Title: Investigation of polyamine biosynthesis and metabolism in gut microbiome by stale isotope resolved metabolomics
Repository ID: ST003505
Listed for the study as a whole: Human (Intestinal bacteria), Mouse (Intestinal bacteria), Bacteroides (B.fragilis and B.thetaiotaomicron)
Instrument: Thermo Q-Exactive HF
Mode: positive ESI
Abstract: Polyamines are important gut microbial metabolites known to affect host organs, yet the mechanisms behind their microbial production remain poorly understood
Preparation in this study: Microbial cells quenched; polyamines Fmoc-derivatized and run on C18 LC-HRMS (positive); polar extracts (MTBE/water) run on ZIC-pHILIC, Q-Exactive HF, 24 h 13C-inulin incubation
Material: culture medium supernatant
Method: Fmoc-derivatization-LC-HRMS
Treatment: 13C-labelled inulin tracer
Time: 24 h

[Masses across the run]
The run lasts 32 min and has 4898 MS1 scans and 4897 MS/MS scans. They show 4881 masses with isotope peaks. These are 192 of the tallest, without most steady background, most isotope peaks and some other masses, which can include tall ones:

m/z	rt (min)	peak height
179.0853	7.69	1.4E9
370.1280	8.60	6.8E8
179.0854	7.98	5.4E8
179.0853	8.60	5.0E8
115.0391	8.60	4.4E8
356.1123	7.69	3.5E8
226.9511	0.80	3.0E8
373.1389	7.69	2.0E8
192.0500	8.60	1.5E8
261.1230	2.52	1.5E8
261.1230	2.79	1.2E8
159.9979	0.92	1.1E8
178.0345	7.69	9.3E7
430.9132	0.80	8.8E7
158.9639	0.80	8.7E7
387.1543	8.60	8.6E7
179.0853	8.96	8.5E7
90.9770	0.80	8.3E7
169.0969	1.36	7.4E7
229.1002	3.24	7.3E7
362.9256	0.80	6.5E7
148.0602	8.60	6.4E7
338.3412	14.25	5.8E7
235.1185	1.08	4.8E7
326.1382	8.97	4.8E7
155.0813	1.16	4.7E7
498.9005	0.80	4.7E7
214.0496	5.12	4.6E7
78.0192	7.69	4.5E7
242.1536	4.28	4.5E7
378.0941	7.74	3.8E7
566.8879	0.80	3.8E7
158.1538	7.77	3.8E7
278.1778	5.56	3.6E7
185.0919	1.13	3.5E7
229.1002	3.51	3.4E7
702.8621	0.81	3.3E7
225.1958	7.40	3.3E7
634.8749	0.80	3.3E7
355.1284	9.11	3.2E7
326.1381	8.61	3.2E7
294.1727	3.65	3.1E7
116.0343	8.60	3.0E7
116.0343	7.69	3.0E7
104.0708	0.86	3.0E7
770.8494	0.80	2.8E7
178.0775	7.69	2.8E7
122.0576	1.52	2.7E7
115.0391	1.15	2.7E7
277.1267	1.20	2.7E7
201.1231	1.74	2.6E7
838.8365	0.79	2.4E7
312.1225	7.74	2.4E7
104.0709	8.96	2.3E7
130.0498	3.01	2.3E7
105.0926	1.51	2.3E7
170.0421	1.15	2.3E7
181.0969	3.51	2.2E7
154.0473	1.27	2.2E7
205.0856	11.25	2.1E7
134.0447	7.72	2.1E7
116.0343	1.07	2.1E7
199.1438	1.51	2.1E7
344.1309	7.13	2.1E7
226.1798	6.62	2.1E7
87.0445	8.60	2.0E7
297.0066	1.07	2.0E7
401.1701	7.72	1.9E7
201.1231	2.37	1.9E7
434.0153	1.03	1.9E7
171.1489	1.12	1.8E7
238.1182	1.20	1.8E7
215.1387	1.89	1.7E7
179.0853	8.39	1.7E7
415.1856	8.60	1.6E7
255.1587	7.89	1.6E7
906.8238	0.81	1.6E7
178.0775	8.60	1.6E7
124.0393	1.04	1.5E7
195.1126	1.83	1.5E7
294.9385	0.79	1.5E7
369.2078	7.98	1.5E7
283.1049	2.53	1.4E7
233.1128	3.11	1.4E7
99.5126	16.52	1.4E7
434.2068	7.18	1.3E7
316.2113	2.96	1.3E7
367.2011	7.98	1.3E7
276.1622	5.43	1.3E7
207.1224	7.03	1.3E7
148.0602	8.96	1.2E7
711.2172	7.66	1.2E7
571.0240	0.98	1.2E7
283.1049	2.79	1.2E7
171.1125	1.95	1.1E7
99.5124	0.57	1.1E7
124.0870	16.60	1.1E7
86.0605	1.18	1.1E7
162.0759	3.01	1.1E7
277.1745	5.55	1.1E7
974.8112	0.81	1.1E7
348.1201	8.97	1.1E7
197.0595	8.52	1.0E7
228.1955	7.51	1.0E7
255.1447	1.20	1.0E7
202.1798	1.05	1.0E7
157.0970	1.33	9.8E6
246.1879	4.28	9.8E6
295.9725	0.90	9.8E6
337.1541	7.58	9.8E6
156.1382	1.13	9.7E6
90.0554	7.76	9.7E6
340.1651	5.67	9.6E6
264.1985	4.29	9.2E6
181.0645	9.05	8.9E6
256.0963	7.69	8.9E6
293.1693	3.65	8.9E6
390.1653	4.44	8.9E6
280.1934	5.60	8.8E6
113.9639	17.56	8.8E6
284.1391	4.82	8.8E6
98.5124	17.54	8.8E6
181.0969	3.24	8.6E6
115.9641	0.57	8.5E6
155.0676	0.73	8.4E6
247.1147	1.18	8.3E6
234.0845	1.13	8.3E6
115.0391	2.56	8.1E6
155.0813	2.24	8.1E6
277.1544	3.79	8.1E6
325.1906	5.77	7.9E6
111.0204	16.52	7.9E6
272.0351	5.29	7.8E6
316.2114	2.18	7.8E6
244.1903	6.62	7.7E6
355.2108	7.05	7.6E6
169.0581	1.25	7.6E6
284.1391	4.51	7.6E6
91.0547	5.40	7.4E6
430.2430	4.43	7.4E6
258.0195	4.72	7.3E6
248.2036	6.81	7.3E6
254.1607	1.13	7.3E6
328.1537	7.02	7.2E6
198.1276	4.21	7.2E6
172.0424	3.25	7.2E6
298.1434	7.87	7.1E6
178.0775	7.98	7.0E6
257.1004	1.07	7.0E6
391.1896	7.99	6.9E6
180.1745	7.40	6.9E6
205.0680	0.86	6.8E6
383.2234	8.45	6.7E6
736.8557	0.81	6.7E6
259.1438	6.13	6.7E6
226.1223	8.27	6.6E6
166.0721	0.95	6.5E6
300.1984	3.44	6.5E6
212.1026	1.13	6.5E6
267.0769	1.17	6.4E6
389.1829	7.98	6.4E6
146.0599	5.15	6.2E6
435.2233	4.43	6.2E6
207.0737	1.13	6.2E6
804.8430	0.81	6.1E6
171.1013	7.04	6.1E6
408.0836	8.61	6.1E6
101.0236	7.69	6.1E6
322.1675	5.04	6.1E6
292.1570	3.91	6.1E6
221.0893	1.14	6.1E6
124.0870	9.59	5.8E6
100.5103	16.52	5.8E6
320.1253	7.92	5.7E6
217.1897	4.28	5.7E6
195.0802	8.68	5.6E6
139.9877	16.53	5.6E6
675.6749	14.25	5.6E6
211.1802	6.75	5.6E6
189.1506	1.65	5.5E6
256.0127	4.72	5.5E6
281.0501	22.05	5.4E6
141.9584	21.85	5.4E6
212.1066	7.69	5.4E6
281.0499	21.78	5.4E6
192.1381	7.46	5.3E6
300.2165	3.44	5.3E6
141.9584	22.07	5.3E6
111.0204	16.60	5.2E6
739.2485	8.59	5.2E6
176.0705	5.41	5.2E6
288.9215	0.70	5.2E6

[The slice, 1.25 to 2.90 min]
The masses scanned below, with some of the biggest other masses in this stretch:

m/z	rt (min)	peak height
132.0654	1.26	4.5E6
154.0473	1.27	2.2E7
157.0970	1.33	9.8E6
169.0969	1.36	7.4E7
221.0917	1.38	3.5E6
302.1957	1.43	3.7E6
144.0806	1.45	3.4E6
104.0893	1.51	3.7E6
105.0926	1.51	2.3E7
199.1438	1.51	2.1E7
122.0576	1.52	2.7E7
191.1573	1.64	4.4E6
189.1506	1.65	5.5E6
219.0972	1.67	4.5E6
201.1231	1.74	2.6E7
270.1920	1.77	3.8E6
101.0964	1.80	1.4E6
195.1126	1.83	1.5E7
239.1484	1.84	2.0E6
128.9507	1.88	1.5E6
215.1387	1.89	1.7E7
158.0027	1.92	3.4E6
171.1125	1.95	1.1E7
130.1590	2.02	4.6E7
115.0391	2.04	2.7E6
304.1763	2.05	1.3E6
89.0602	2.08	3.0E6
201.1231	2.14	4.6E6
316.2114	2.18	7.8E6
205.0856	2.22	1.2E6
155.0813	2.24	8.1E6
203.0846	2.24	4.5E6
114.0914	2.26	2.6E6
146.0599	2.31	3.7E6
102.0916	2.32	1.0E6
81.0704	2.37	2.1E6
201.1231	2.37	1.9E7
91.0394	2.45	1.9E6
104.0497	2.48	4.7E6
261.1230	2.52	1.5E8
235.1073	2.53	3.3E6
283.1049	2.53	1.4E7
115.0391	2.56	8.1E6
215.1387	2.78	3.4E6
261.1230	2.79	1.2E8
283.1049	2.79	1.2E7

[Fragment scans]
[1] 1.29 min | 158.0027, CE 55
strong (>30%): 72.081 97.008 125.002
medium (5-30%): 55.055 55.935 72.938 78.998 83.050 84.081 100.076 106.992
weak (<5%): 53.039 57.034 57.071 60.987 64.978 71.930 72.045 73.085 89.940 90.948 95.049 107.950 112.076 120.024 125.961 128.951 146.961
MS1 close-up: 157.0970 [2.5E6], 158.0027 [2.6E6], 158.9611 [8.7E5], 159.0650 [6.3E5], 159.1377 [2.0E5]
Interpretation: No formula scored well. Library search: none.

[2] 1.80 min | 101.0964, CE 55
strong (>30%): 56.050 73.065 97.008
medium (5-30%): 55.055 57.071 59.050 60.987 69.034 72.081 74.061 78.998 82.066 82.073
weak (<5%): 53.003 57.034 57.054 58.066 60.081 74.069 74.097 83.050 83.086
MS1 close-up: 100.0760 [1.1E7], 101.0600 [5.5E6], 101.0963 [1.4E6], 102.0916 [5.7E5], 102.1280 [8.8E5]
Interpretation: Best ion formula, uncertain: C6H13O+. Confidence 0.58. The spectrum may be mixed.
Ranked candidates for C6H12O [M+H]+:
2-ethyl-2-methylcyclopropan-1-ol, CCC1(C)CC1O, p=0.09
2-Methylpentanal, CCCC(C)C=O, p=0.08
2-Hexanone, CCCCC(C)=O, p=0.07
1-ethoxy-2-methylcyclopropane, CCOC1CC1C, p=0.05
not listed, p=0.71
Fragment ions:
73.065 C4H9O+ (C2H4 lost)
59.050 C3H7O+ (C3H6 lost)
57.071 C4H9+ (C2H4O lost)
55.055 C4H7+ (C2H6O lost)

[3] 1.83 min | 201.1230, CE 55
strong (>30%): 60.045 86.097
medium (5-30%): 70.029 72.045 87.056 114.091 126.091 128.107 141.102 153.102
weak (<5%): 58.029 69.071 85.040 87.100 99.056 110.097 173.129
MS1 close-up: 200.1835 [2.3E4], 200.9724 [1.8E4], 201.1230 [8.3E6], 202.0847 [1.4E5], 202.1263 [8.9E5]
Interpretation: Likely formula C9H16N2O3 ([M+H]+, ion C9H17N2O3+). Confidence 0.89.
Fragment ions:
153.102 C8H13N2O+ (CH4O2 lost)
141.102 C7H13N2O+ (C2H4O2 lost)
128.107 C7H14NO+ (C2H3NO2 lost)
126.091 C7H12NO+ (C2H5NO2 lost)
114.091 C6H12NO+ (C3H5NO2 lost)
87.056 C3H7N2O+
86.097 C5H12N+
72.045 C3H6NO+
70.029 C3H4NO+
60.045 C2H6NO+

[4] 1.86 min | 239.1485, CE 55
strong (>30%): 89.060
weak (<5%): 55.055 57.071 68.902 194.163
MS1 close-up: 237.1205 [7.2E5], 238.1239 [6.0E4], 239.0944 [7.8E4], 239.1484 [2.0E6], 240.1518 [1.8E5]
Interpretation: Tentatively pentaethylene glycol, OCCOCCOCCOCCOCCO (C10H22O6, [M+H]+). Confidence 0.58. Class: Organooxygen compounds.
Ranked candidates for C10H22O6 [M+H]+:
pentaethylene glycol, OCCOCCOCCOCCOCCO, p=0.58
not listed, p=0.42
Fragment ions:
89.060 C4H9O2+

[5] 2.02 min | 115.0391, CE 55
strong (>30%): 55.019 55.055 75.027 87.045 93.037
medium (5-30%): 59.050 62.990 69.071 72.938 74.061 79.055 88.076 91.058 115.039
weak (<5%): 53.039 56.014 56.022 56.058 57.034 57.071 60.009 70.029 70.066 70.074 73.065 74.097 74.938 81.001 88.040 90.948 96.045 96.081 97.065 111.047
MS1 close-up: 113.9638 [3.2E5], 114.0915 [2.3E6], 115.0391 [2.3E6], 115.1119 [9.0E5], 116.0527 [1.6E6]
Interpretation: Best ion formula, uncertain: C5H7O3+. The call may need more than this one scan.

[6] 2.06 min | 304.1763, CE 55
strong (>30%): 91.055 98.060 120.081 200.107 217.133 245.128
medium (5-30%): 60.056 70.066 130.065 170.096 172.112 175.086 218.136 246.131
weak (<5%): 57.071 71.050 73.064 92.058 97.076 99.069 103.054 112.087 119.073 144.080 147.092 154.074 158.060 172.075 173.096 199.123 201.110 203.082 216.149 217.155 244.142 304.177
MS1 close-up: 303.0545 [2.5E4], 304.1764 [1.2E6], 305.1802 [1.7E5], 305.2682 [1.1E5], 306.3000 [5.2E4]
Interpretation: [M+H]+ of C15H21N5O2; probably N=C(N)NCCCC1NC(=O)C(Cc2ccccc2)NC1=O or a near isomer. Confidence 0.74.
Fragment ions:
304.177 precursor
245.128 C14H17N2O2+ (CH5N3 lost)
217.133 C13H17N2O+ (C2H5N3O lost)
216.149 C13H18N3+ (C2H4N2O2 lost)
200.107 C13H14NO+
175.086 C10H11N2O+
172.112 C12H14N+
170.096 C12H12N+
130.065 C9H8N+
120.081 C8H10N+
98.060 C5H8NO+
91.055 C7H7+
71.050 C4H7O+
70.066 C4H8N+

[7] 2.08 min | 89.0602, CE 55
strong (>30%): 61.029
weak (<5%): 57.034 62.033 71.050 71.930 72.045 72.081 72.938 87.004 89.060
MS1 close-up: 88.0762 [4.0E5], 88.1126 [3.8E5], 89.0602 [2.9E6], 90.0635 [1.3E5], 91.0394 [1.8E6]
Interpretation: Likely formula C4H8O2 ([M+H]+, ion C4H9O2+). Confidence 0.76.
Ranked candidates for C4H8O2 [M+H]+:
Ethyl acetate, CCOC(C)=O, p=0.41
2-methoxy-3-methyloxirane, COC1OC1C, p=0.05
2-methyloxetan-2-ol, CC1(O)CCO1, p=0.04
not listed, p=0.50
Fragment ions:
89.060 precursor
61.029 C2H5O2+ (C2H4 lost)

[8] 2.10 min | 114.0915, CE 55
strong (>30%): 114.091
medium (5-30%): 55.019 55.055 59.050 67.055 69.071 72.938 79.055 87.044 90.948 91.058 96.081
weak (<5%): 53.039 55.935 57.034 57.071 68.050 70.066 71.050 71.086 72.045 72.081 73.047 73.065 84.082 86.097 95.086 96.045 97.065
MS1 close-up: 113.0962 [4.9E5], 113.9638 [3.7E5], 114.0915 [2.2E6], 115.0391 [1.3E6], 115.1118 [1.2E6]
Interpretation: Likely formula C6H11NO ([M+H]+, ion C6H12NO+). Confidence 0.80.
Fragment ions:
114.091 precursor
97.065 C6H9O+ (NH3 lost)
96.081 C6H10N+ (H2O lost)
86.097 C5H12N+ (CO lost)
79.055 C6H7+ (H2O + NH3 lost)
73.065 C4H9O+ (C2H3N lost)
69.071 C5H9+ (CH3NO lost)
67.055 C5H7+ (CH5NO lost)
59.050 C3H7O+ (C3H5N lost)
57.034 C3H5O+ (C3H7N lost)
55.055 C4H7+ (C2H5NO lost)
55.019 C3H3O+ (C3H9N lost)

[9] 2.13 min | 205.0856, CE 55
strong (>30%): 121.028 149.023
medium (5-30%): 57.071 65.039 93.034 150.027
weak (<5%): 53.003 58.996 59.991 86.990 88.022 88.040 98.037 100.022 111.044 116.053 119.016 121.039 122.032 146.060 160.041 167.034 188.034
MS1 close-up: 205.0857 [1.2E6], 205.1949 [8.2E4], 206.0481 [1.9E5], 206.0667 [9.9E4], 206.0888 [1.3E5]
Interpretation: [M+H-H2O]+ of C12H14O4; probably Monobutyl phthalate, CCCCOC(=O)c1ccccc1C(=O)O or a near isomer. Confidence 0.87. Class: Benzene and substituted derivatives.
Ranked candidates for C12H14O4 [M+H-H2O]+:
Monobutyl phthalate, CCCCOC(=O)c1ccccc1C(=O)O, p=0.35
not listed, p=0.65
Fragment ions:
149.023 C8H5O3+ (C4H8 lost)
121.028 C7H5O2+ (C5H8O lost)
93.034 C6H5O+
65.039 C5H5+
57.071 C4H9+

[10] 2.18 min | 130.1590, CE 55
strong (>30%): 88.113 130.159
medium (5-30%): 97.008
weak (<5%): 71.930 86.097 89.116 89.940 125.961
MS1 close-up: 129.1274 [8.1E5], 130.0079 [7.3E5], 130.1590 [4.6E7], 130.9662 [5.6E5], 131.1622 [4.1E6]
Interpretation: Composition C8H20N+; not identified further. This scan alone may not settle the call. Confidence 0.98.
Fragment ions:
130.159 precursor
88.113 C5H14N+ (C3H6 lost)

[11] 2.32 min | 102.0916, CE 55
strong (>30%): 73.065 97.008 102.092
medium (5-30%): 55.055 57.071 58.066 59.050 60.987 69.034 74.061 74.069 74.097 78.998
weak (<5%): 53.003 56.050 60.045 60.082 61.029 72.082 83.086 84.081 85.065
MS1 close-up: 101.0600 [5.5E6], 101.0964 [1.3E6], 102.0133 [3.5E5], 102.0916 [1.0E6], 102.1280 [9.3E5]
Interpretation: Best ion formula, uncertain: C5H12NO+. May be an in-source fragment. The spectrum may be mixed.

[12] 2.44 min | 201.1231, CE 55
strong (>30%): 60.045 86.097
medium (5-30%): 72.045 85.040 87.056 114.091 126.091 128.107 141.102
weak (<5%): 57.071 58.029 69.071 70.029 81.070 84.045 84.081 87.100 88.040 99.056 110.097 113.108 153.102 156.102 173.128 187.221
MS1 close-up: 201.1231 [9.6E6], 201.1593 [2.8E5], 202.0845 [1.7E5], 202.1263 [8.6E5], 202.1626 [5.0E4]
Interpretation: Likely formula C9H16N2O3 ([M+H]+, ion C9H17N2O3+). Confidence 0.88.
Fragment ions:
141.102 C7H13N2O+ (C2H4O2 lost)
128.107 C7H14NO+ (C2H3NO2 lost)
126.091 C7H12NO+ (C2H5NO2 lost)
114.091 C6H12NO+ (C3H5NO2 lost)
113.108 C6H13N2+ (C3H4O3 lost)
87.056 C3H7N2O+
86.097 C5H12N+
85.040 C3H5N2O+
72.045 C3H6NO+
70.029 C3H4NO+
69.071 C5H9+
60.045 C2H6NO+

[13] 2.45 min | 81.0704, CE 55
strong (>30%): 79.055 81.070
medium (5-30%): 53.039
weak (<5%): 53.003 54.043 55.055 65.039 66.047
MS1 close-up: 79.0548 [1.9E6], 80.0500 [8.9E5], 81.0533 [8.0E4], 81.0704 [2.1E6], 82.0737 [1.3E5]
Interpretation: Neutral losses: C2H4 to 53.039. Small ions: 79.055 C6H7+. No formula scored well. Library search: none.

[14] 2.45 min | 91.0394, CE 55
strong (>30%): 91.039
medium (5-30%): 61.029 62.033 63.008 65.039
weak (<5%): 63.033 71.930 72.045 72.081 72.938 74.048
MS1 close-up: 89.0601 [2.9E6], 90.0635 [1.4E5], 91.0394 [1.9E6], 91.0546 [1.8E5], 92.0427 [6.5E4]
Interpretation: Neutral losses: C2H4 to 63.008, CH2O to 61.029. No formula scored well. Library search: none.

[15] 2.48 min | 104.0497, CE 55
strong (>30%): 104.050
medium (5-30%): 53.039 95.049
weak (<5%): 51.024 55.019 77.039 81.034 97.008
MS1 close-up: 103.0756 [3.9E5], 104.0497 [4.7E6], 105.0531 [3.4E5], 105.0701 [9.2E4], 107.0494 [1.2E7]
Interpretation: Composition C7H6N+; not identified further.

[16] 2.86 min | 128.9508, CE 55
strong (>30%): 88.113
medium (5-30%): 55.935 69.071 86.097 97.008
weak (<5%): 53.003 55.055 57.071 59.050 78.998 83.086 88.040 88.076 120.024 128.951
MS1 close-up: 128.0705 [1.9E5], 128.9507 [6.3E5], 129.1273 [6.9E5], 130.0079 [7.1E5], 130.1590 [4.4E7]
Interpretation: Probably not a sample metabolite as such: iron adduct ion, FeC2H3NO2+. Confidence 0.97. The spectrum may be mixed.

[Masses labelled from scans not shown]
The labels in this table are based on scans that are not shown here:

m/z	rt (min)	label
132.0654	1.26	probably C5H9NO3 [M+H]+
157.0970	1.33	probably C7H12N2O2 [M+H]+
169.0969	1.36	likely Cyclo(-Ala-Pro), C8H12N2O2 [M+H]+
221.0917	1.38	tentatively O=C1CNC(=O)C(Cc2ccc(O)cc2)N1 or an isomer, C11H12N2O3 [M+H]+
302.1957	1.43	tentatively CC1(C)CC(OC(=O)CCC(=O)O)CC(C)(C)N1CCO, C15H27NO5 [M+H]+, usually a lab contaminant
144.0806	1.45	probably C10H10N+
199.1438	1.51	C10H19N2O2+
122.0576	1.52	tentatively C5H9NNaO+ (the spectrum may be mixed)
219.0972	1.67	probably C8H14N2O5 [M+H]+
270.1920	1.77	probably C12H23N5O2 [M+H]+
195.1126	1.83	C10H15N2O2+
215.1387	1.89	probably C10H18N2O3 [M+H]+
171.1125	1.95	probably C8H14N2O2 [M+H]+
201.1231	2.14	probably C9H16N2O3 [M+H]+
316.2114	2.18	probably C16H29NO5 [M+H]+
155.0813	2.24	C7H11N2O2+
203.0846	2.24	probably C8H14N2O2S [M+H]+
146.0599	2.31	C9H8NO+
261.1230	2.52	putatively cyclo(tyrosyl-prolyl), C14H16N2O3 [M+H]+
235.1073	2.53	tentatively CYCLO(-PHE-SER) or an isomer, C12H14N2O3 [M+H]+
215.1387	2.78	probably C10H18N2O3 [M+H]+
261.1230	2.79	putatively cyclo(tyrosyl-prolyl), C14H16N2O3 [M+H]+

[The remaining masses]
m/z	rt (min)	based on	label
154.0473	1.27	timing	probably [M+Na]+ of the molecule that gives 132.0654 (C5H9NO3)
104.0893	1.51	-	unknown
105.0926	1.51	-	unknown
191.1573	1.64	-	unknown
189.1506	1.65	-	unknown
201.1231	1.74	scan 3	probably C9H16N2O3 [M+H]+
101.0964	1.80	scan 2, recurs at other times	tentatively C6H13O+ (the spectrum may be mixed) (perhaps background, or a peak's tail)
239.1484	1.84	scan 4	tentatively pentaethylene glycol, C10H22O6 [M+H]+, usually a lab contaminant
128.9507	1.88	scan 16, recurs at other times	probably an iron adduct ion (perhaps background, or a peak's tail)
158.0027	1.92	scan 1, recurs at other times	unknown (perhaps background, or a peak's tail)
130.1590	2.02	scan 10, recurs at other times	probably C8H20N+ (perhaps background, or a peak's tail)
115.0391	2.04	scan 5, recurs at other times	tentatively C5H7O3+ (perhaps background, or a peak's tail)
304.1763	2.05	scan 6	likely N=C(N)NCCCC1NC(=O)C(Cc2ccccc2)NC1=O or an isomer, C15H21N5O2 [M+H]+
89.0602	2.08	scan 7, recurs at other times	probably C4H8O2 [M+H]+ (perhaps background, or a peak's tail)
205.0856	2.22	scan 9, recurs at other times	likely Monobutyl phthalate or an isomer, C12H14O4 [M+H-H2O]+, usually a lab contaminant (perhaps background, or a peak's tail)
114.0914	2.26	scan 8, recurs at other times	probably C6H11NO [M+H]+ (perhaps background, or a peak's tail)
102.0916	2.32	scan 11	tentatively C5H12NO+ (the spectrum may be mixed)
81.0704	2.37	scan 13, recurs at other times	unknown (perhaps background, or a peak's tail)
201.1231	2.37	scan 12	probably C9H16N2O3 [M+H]+
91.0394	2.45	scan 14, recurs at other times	unknown (perhaps background, or a peak's tail)
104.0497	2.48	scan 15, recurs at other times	probably C7H6N+ (perhaps background, or a peak's tail)
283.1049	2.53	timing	probably [M+Na]+ of the molecule that gives 261.1230 (putatively cyclo(tyrosyl-prolyl))
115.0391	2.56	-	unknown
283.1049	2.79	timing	probably [M+Na]+ of the molecule that gives 261.1230 (putatively cyclo(tyrosyl-prolyl))

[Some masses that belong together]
- At 1.26 min, 2 masses probably come from one molecule, C5H9NO3: 132.0654 [M+H]+ and 154.0473 [M+Na]+.
- At 2.52 min, 2 masses probably come from one molecule, putatively cyclo(tyrosyl-prolyl) (C14H16N2O3): 261.1230 [M+H]+ and 283.1049 [M+Na]+.
- At 2.79 min, 2 masses probably come from one molecule, putatively cyclo(tyrosyl-prolyl) (C14H16N2O3): 261.1230 [M+H]+ and 283.1049 [M+Na]+.